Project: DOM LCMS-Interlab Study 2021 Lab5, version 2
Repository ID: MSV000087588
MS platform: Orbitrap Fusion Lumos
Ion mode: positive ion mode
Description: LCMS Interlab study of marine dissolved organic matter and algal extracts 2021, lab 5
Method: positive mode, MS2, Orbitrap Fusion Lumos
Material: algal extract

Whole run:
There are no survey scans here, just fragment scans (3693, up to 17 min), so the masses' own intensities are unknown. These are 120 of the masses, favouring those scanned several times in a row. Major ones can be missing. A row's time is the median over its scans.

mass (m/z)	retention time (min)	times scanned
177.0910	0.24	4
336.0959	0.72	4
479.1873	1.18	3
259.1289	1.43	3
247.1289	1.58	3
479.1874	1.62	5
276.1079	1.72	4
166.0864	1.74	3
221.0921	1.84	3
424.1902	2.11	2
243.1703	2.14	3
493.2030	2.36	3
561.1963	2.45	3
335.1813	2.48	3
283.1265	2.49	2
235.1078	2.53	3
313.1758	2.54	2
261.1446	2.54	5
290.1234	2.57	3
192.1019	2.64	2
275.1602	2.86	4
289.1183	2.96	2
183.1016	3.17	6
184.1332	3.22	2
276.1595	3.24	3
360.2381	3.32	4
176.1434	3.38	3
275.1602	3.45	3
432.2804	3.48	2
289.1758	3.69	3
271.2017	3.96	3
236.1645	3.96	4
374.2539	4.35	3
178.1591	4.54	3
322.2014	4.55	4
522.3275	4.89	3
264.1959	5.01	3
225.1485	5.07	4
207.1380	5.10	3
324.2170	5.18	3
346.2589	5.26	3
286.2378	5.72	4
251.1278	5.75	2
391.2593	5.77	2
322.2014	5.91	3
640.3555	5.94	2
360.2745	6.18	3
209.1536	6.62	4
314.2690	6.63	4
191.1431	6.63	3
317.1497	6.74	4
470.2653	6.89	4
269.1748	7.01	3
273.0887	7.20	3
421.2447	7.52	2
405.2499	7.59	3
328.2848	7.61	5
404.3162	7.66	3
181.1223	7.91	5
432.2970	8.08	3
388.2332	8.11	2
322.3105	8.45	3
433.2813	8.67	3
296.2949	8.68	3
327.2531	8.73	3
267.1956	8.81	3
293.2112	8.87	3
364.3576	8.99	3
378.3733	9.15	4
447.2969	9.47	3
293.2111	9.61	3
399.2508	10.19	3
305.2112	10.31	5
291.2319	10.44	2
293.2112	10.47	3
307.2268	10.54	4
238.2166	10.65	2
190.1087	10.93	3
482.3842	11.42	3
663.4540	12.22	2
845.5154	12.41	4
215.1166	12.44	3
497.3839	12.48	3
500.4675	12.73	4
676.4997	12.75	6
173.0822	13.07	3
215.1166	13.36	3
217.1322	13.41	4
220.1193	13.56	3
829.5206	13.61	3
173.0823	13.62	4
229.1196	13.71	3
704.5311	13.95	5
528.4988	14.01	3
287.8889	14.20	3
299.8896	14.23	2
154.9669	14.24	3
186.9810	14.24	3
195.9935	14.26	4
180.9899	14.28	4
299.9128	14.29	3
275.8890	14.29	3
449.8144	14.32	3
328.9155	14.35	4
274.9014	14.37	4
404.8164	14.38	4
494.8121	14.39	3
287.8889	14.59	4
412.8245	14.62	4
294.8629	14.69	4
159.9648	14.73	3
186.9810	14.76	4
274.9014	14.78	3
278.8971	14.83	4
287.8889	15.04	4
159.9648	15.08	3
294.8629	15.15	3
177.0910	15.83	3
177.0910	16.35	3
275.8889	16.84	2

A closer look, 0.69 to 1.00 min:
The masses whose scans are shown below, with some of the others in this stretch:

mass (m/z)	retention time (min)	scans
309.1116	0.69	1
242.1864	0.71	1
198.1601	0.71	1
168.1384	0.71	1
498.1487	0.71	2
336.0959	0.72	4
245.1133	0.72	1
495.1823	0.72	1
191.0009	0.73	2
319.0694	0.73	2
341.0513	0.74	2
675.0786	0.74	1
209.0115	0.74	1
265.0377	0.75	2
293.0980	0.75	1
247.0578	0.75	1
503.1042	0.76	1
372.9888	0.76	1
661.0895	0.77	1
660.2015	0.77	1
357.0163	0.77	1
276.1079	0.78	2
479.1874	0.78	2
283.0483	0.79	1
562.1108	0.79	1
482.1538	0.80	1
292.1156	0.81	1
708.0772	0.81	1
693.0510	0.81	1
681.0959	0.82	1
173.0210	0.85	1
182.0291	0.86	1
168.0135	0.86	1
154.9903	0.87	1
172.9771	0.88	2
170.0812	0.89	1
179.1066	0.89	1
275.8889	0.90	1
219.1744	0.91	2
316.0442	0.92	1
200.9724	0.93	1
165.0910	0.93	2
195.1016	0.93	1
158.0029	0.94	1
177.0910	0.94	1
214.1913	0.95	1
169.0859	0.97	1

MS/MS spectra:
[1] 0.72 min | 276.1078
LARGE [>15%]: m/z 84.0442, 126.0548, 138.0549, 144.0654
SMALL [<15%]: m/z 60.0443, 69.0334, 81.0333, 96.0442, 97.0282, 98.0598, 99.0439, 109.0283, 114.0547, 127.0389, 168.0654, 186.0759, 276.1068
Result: Likely N-Acetylmuramic Acid, CC(=O)NC1C(O)OC(CO)C(O)C1OC(C)C(=O)O (C11H19NO8, [M+H-H2O]+). Estimated probability 0.77.
Annotated peaks: 84.0442 C4H6NO+ | 96.0442 C5H6NO+ | 98.0598 C5H8NO+ | 109.0283 C6H5O2+ | 126.0548 C6H8NO2+ | 138.0549 C7H8NO2+ | 144.0654 C6H10NO3+ | 168.0654 C8H10NO3+ | 186.0759 C8H12NO4+ loss of C3H6O3 | 276.1068 C11H18NO7+ (precursor)
Candidates, with the chance of each: N-Acetylmuramic Acid, CC(=O)NC1C(O)OC(CO)C(O)C1OC(C)C(=O)O as [M+H-H2O]+ 77% | CC(O)=NC1C2OCC(O2)C(O)C1OC(C)C(=O)O as [M+H]+ 13% | something else 10%

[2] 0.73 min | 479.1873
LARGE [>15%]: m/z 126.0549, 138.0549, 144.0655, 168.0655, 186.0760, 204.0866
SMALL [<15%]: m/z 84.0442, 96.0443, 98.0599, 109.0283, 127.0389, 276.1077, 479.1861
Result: Likely (NAG)(NAM)-None, CC(=O)NC1C(OC2C(CO)OC(O)C(NC(C)=O)C2OC(C)C(=O)O)OC(CO)C(O)C1O or a close isomer (C19H32N2O13, [M+H-H2O]+). Estimated probability 0.82.
Annotated peaks: 126.0549 C6H8NO2+ | 138.0549 C7H8NO2+ | 144.0655 C6H10NO3+ | 168.0655 C8H10NO3+ | 186.0760 C8H12NO4+ | 204.0866 C8H14NO5+ | 276.1077 C11H18NO7+ | 479.1861 C19H31N2O12+ (precursor)
Candidates, with the chance of each: (NAG)(NAM)-None, CC(=O)NC1C(OC2C(CO)OC(O)C(NC(C)=O)C2OC(C)C(=O)O)OC(CO)C(O)C1O as [M+H-H2O]+ 48% | (NAG)(anNAM)-None, CC(=O)NC1C(OC2C3COC(O3)C(NC(C)=O)C2OC(C)C(=O)O)OC(CO)C(O)C1O as [M+H]+ 7% | beta-MurNAc-(1->4)-GlcpNAc, CC(=O)NC1C(O)OC(CO)C(OC2OC(CO)C(O)C(OC(C)C(=O)O)C2NC(C)=O)C1O as [M+H-H2O]+ 7% | CC(=O)NC1C(OC(=O)C(C)OC2C(O)C(CO)OC(O)C2NC(C)=O)OC(CO)C(O)C1O as [M+H-H2O]+ 3% | something else 35%

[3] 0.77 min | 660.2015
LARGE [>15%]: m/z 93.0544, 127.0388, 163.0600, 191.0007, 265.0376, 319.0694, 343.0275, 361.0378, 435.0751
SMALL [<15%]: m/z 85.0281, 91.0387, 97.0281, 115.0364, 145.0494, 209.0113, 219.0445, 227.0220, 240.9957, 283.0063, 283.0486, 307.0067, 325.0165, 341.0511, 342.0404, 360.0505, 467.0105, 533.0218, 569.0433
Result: By mass alone: 163.0600 C6H11O5+, 145.0494 C6H9O4+, 127.0388 C6H7O3+, 97.0281 C5H5O2+, 93.0544 C3H9O3+, 91.0387 C3H7O3+, 85.0281 C4H5O2+. Possible markers: 163.0600 (hexose oxonium).

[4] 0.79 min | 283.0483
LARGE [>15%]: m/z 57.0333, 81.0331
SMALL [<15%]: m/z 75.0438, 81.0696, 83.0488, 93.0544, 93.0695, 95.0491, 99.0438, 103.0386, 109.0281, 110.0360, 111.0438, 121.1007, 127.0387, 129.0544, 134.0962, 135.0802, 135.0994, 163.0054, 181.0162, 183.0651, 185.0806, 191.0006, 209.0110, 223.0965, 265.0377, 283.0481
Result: Tentative formulas, best first: C9H15O8S+ 0.68; C12H12ClN2O4+ 0.08. Top candidate: [M+H]+ of C9H14O8S. If C9H15O8S+: fragments: 191.0006 C6H7O5S+, 185.0806 C9H13O4+, 181.0162 C5H9O5S+, 127.0387 C6H7O3+, 109.0281 C6H5O2+, 83.0488 C5H7O+, 81.0331 C5H5O+, 75.0438 C3H7O2+, 57.0333 C3H5O+.

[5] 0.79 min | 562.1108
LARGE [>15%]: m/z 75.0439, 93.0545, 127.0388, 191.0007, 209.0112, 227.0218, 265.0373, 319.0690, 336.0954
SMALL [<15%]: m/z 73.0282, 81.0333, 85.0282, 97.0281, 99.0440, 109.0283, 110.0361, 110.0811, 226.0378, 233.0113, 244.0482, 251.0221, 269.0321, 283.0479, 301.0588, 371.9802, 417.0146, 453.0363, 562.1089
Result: By mass alone: 127.0388 C6H7O3+, 109.0283 C6H5O2+, 93.0545 C3H9O3+, 85.0282 C4H5O2+, 75.0439 C3H7O2+.

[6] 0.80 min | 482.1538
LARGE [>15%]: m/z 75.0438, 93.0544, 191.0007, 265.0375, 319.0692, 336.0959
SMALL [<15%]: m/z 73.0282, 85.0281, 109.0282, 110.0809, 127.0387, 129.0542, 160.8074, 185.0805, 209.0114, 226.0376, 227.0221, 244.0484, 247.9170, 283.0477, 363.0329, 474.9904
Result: Tentative formulas, best first: C15H32NO14S+ 0.11. Precursor loses C6H10O4 to 336.0959. By mass alone: 127.0387 C6H7O3+, 93.0544 C3H9O3+, 75.0438 C3H7O2+.

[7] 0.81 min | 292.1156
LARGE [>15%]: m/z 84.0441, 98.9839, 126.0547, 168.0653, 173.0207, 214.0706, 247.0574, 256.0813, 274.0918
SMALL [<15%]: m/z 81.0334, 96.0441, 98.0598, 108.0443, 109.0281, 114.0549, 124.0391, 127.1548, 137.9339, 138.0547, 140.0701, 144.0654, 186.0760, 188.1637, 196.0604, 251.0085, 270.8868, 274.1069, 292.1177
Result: Tentative formulas, best first: C8H23NO8P+ 0.56; C13H19NNaO5+ 0.24. If C8H23NO8P+: assigned ions: 247.0574 C6H16O8P+, 173.0207 C3H10O6P+, 140.0701 C7H10NO2+, 138.0547 C7H8NO2+, 126.0547 C6H8NO2+, 124.0391 C6H6NO2+, 108.0443 C6H6NO+, 98.9839 H4O4P+, 98.0598 C5H8NO+, 96.0441 C5H6NO+, 84.0441 C4H6NO+. Precursor loses C2H7N to 247.0574.

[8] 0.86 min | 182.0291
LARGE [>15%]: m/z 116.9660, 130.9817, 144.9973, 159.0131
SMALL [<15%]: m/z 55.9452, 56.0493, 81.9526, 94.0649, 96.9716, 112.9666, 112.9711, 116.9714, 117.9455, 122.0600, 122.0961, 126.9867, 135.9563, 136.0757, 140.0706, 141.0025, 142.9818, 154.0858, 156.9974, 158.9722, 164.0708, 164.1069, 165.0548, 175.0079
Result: Reads as inorganic or metal-containing ion. Estimated probability 0.80.

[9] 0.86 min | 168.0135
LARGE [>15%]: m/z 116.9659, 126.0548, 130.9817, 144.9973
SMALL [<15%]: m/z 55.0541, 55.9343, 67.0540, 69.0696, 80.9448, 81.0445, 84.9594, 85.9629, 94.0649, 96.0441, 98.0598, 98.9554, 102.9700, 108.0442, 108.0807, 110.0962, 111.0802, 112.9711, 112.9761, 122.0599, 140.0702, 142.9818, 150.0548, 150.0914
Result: Unknown.

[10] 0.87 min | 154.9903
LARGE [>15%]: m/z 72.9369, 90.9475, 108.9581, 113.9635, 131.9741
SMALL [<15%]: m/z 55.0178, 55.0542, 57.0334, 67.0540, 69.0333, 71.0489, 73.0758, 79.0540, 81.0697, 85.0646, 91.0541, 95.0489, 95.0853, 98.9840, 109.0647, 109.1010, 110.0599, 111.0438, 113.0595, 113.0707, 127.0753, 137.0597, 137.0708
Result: Reads as inorganic or metal-containing ion. Estimated probability 0.80.

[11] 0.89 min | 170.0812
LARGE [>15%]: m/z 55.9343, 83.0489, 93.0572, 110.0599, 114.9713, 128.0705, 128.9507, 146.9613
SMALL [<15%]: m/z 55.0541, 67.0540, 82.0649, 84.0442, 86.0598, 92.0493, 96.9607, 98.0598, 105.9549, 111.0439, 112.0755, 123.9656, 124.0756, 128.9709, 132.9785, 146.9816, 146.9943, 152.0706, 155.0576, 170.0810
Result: Best ion formula, uncertain: C8H12NO3+.

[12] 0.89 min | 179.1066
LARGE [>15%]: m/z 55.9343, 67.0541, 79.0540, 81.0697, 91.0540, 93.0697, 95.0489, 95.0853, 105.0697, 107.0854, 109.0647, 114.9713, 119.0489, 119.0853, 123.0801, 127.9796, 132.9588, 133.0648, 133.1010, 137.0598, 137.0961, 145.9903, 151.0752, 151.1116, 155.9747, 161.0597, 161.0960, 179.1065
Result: Composition C11H15O2+; not identified further. Estimated probability 1.00.
Annotated peaks: 67.0541 C5H7+ | 79.0540 C6H7+ | 81.0697 C6H9+ loss of C5H6O2 | 91.0540 C7H7+ loss of C4H8O2 | 93.0697 C7H9+ loss of C4H6O2 | 95.0489 C6H7O+ loss of C5H8O | 95.0853 C7H11+ loss of C4H4O2 | 105.0697 C8H9+ loss of C3H6O2 | 107.0854 C8H11+ loss of C3H4O2 | 109.0647 C7H9O+ loss of C4H6O | 119.0489 C8H7O+ loss of C3H8O | 119.0853 C9H11+ loss of C2H4O2 | 123.0801 C8H11O+ loss of C3H4O | 133.0648 C9H9O+ loss of C2H6O | 133.1010 C10H13+ loss of CH2O2 | 137.0598 C8H9O2+ loss of C3H6 | 137.0961 C9H13O+ loss of C2H2O | 151.0752 C9H11O2+ loss of C2H4 | 151.1116 C10H15O+ loss of CO | 161.0960 C11H13O+ loss of H2O | 179.1065 C11H15O2+ (precursor)

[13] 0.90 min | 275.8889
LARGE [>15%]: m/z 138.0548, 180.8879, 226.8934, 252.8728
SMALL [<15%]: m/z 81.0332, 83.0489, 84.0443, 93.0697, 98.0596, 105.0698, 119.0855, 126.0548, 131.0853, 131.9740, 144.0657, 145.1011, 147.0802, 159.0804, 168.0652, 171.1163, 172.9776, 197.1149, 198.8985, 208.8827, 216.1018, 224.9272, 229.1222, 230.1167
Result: Reads as inorganic or metal-containing ion. A better scan would help confirm this. Estimated probability 0.78.

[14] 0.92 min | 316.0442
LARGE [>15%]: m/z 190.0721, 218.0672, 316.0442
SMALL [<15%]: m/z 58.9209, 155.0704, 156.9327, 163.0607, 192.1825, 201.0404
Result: C9H11N5O6P+; most likely C9H10N5O6P as [M+H]+. No structure assigned. Estimated probability 0.85.
Annotated peaks: 190.0721 C8H8N5O+ | 218.0672 C9H8N5O2+ loss of H3PO4 | 316.0442 C9H11N5O6P+ (precursor)

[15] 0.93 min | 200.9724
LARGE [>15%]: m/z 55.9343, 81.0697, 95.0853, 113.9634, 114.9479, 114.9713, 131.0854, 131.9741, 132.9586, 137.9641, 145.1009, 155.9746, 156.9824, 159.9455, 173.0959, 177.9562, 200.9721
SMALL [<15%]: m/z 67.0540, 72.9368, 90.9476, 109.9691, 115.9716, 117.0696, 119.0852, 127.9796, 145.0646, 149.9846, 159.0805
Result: Reads as inorganic or metal-containing ion. Estimated probability 0.80.

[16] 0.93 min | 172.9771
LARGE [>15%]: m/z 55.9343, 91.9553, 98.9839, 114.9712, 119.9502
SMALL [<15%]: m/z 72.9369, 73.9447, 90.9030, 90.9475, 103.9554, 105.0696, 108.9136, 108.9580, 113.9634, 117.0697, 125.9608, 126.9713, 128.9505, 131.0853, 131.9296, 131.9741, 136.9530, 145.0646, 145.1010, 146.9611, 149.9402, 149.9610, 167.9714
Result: Reads as inorganic or metal-containing ion. Estimated probability 0.80.

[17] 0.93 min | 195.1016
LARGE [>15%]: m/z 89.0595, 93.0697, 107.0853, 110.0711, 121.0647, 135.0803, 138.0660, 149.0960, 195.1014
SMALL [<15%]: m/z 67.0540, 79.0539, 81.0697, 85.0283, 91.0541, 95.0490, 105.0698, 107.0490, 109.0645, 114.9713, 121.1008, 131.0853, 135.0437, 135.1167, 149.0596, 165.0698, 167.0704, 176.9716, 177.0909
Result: C11H15O3+; most likely C11H14O3 as [M+H]+. No structure assigned. Estimated probability 0.85.
Annotated peaks: 67.0540 C5H7+ | 79.0539 C6H7+ | 81.0697 C6H9+ | 85.0283 C4H5O2+ | 91.0541 C7H7+ | 93.0697 C7H9+ | 95.0490 C6H7O+ | 105.0698 C8H9+ loss of C3H6O3 | 107.0490 C7H7O+ loss of C4H8O2 | 107.0853 C8H11+ loss of C3H4O3 | 109.0645 C7H9O+ loss of C4H6O2 | 121.0647 C8H9O+ loss of C3H6O2 | 121.1008 C9H13+ loss of C2H2O3 | 131.0853 C10H11+ loss of CH2O2 + H2O | 135.0437 C8H7O2+ loss of C3H8O | 135.0803 C9H11O+ loss of C2H4O2 | 149.0596 C9H9O2+ loss of C2H6O | 149.0960 C10H13O+ loss of CH2O2 | 167.0704 C9H11O3+ loss of C2H4 | 177.0909 C11H13O2+ loss of H2O | 195.1014 C11H15O3+ (precursor)

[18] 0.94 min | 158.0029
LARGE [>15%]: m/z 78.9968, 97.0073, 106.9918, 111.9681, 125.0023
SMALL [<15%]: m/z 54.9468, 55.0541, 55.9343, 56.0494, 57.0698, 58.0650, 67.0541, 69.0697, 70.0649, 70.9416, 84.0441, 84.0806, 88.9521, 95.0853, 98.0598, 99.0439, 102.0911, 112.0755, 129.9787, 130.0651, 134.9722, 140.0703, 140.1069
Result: No confident match or formula.

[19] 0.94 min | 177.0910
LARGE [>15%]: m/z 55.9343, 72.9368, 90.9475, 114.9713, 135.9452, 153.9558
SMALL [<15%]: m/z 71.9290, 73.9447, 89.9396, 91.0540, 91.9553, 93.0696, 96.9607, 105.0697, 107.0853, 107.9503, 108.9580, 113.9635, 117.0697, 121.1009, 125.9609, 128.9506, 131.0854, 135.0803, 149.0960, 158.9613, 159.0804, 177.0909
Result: Composition C11H13O2+; not identified further. Another ion of the same compound would help confirm this. Much of the strong signal is not assigned to this ion.

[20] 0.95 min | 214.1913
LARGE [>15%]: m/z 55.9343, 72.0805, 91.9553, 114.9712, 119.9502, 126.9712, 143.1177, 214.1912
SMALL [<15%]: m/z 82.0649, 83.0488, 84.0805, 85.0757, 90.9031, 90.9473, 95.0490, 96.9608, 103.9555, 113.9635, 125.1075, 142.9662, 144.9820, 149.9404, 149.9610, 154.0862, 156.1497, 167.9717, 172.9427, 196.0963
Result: By mass alone: 143.1177 C7H15N2O+, 85.0757 C4H9N2+, 72.0805 C4H10N+.

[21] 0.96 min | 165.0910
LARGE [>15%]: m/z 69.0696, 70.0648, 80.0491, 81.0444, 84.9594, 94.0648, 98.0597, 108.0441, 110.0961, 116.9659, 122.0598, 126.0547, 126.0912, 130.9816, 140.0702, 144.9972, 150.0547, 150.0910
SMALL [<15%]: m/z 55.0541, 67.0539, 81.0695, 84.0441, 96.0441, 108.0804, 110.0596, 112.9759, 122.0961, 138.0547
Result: By mass alone: 122.0598 C7H8NO+, 110.0596 C6H8NO+, 108.0804 C7H10N+, 108.0441 C6H6NO+, 98.0597 C5H8NO+, 96.0441 C5H6NO+, 94.0648 C6H8N+, 81.0695 C6H9+, 70.0648 C4H8N+, 69.0696 C5H9+, 67.0539 C5H7+, 55.0541 C4H7+. Possible markers: 70.0648 (proline immonium).

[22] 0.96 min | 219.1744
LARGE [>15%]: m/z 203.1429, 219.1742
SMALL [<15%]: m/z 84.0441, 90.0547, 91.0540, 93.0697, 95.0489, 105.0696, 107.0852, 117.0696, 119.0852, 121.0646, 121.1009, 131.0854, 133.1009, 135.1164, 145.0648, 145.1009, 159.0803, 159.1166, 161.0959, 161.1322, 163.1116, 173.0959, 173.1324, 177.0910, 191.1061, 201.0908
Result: Composition C15H23O+; not identified further. Estimated probability 1.00.
Annotated peaks: 91.0540 C7H7+ | 93.0697 C7H9+ | 95.0489 C6H7O+ | 105.0696 C8H9+ | 107.0852 C8H11+ | 117.0696 C9H9+ | 119.0852 C9H11+ | 121.0646 C8H9O+ loss of C7H14 | 121.1009 C9H13+ loss of C6H10O | 131.0854 C10H11+ loss of C5H12O | 133.1009 C10H13+ loss of C5H10O | 135.1164 C10H15+ loss of C5H8O | 145.1009 C11H13+ loss of C4H10O | 159.1166 C12H15+ loss of C3H8O | 161.0959 C11H13O+ loss of C4H10 | 161.1322 C12H17+ loss of C3H6O | 163.1116 C11H15O+ loss of C4H8 | 173.1324 C13H17+ loss of C2H6O | 203.1429 C14H19O+ loss of CH4 | 219.1742 C15H23O+ (precursor)

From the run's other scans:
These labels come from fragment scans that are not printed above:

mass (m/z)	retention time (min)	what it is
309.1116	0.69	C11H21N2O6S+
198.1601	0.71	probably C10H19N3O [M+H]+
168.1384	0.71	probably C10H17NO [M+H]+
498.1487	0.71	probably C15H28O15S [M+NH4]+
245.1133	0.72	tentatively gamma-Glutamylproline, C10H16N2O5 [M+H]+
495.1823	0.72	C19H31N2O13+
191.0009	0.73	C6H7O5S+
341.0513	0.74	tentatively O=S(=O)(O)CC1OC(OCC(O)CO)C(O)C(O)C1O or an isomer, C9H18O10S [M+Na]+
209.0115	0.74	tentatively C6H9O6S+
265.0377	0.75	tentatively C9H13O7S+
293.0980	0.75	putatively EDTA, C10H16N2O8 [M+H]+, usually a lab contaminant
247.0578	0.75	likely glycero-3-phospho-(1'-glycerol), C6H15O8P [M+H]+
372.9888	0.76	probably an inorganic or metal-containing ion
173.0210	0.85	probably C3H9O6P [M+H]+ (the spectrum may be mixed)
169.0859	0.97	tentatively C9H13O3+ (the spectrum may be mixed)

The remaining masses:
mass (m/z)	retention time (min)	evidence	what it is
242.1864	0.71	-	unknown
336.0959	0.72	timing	probably [M+NH4]+ of the molecule that gives 341.0513 (tentatively O=S(=O)(O)CC1OC(OCC(O)CO)C(O)C(O)C1O or an isomer)
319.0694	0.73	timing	probably [M+H]+ of the molecule that gives 341.0513 (tentatively O=S(=O)(O)CC1OC(OCC(O)CO)C(O)C(O)C1O or an isomer)
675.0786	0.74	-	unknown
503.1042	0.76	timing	probably [M+Na]+ of the molecule that gives 498.1487 (C15H28O15S)
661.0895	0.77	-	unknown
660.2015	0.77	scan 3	unknown
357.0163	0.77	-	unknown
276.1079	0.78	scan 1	likely N-Acetylmuramic Acid, C11H19NO8 [M+H-H2O]+
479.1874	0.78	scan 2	likely (NAG)(NAM)-None or an isomer, C19H32N2O13 [M+H-H2O]+
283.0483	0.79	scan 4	unknown
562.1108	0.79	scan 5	unknown
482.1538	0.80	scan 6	unknown
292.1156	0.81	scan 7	unknown
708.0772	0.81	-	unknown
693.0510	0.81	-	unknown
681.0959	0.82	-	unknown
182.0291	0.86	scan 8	probably an inorganic or metal-containing ion
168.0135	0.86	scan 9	unknown
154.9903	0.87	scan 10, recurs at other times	probably an inorganic or metal-containing ion (perhaps background, or a peak's tail)
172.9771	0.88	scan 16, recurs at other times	probably an inorganic or metal-containing ion (perhaps background, or a peak's tail)
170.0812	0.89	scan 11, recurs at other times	tentatively C8H12NO3+ (perhaps background, or a peak's tail)
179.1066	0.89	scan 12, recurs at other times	C11H15O2+ (perhaps background, or a peak's tail)
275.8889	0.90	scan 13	probably an inorganic or metal-containing ion
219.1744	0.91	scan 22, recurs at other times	C15H23O+ (perhaps background, or a peak's tail)
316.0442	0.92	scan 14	probably C9H10N5O6P [M+H]+
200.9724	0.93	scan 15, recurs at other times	probably an inorganic or metal-containing ion (perhaps background, or a peak's tail)
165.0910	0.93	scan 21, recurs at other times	unknown (perhaps background, or a peak's tail)
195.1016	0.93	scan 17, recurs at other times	probably C11H14O3 [M+H]+ (perhaps background, or a peak's tail)
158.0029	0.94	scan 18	unknown
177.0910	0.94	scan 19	probably C11H13O2+ (the spectrum may be mixed)
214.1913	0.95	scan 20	unknown

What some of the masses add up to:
- At 0.71 min, 2 masses probably come from one molecule, C15H28O15S: 498.1487 [M+NH4]+ and 503.1042 [M+Na]+.
- At 0.74 min, 3 masses probably come from one molecule, tentatively O=S(=O)(O)CC1OC(OCC(O)CO)C(O)C(O)C1O or an isomer (C9H18O10S): 341.0513 [M+Na]+, 319.0694 [M+H]+ and 336.0959 [M+NH4]+.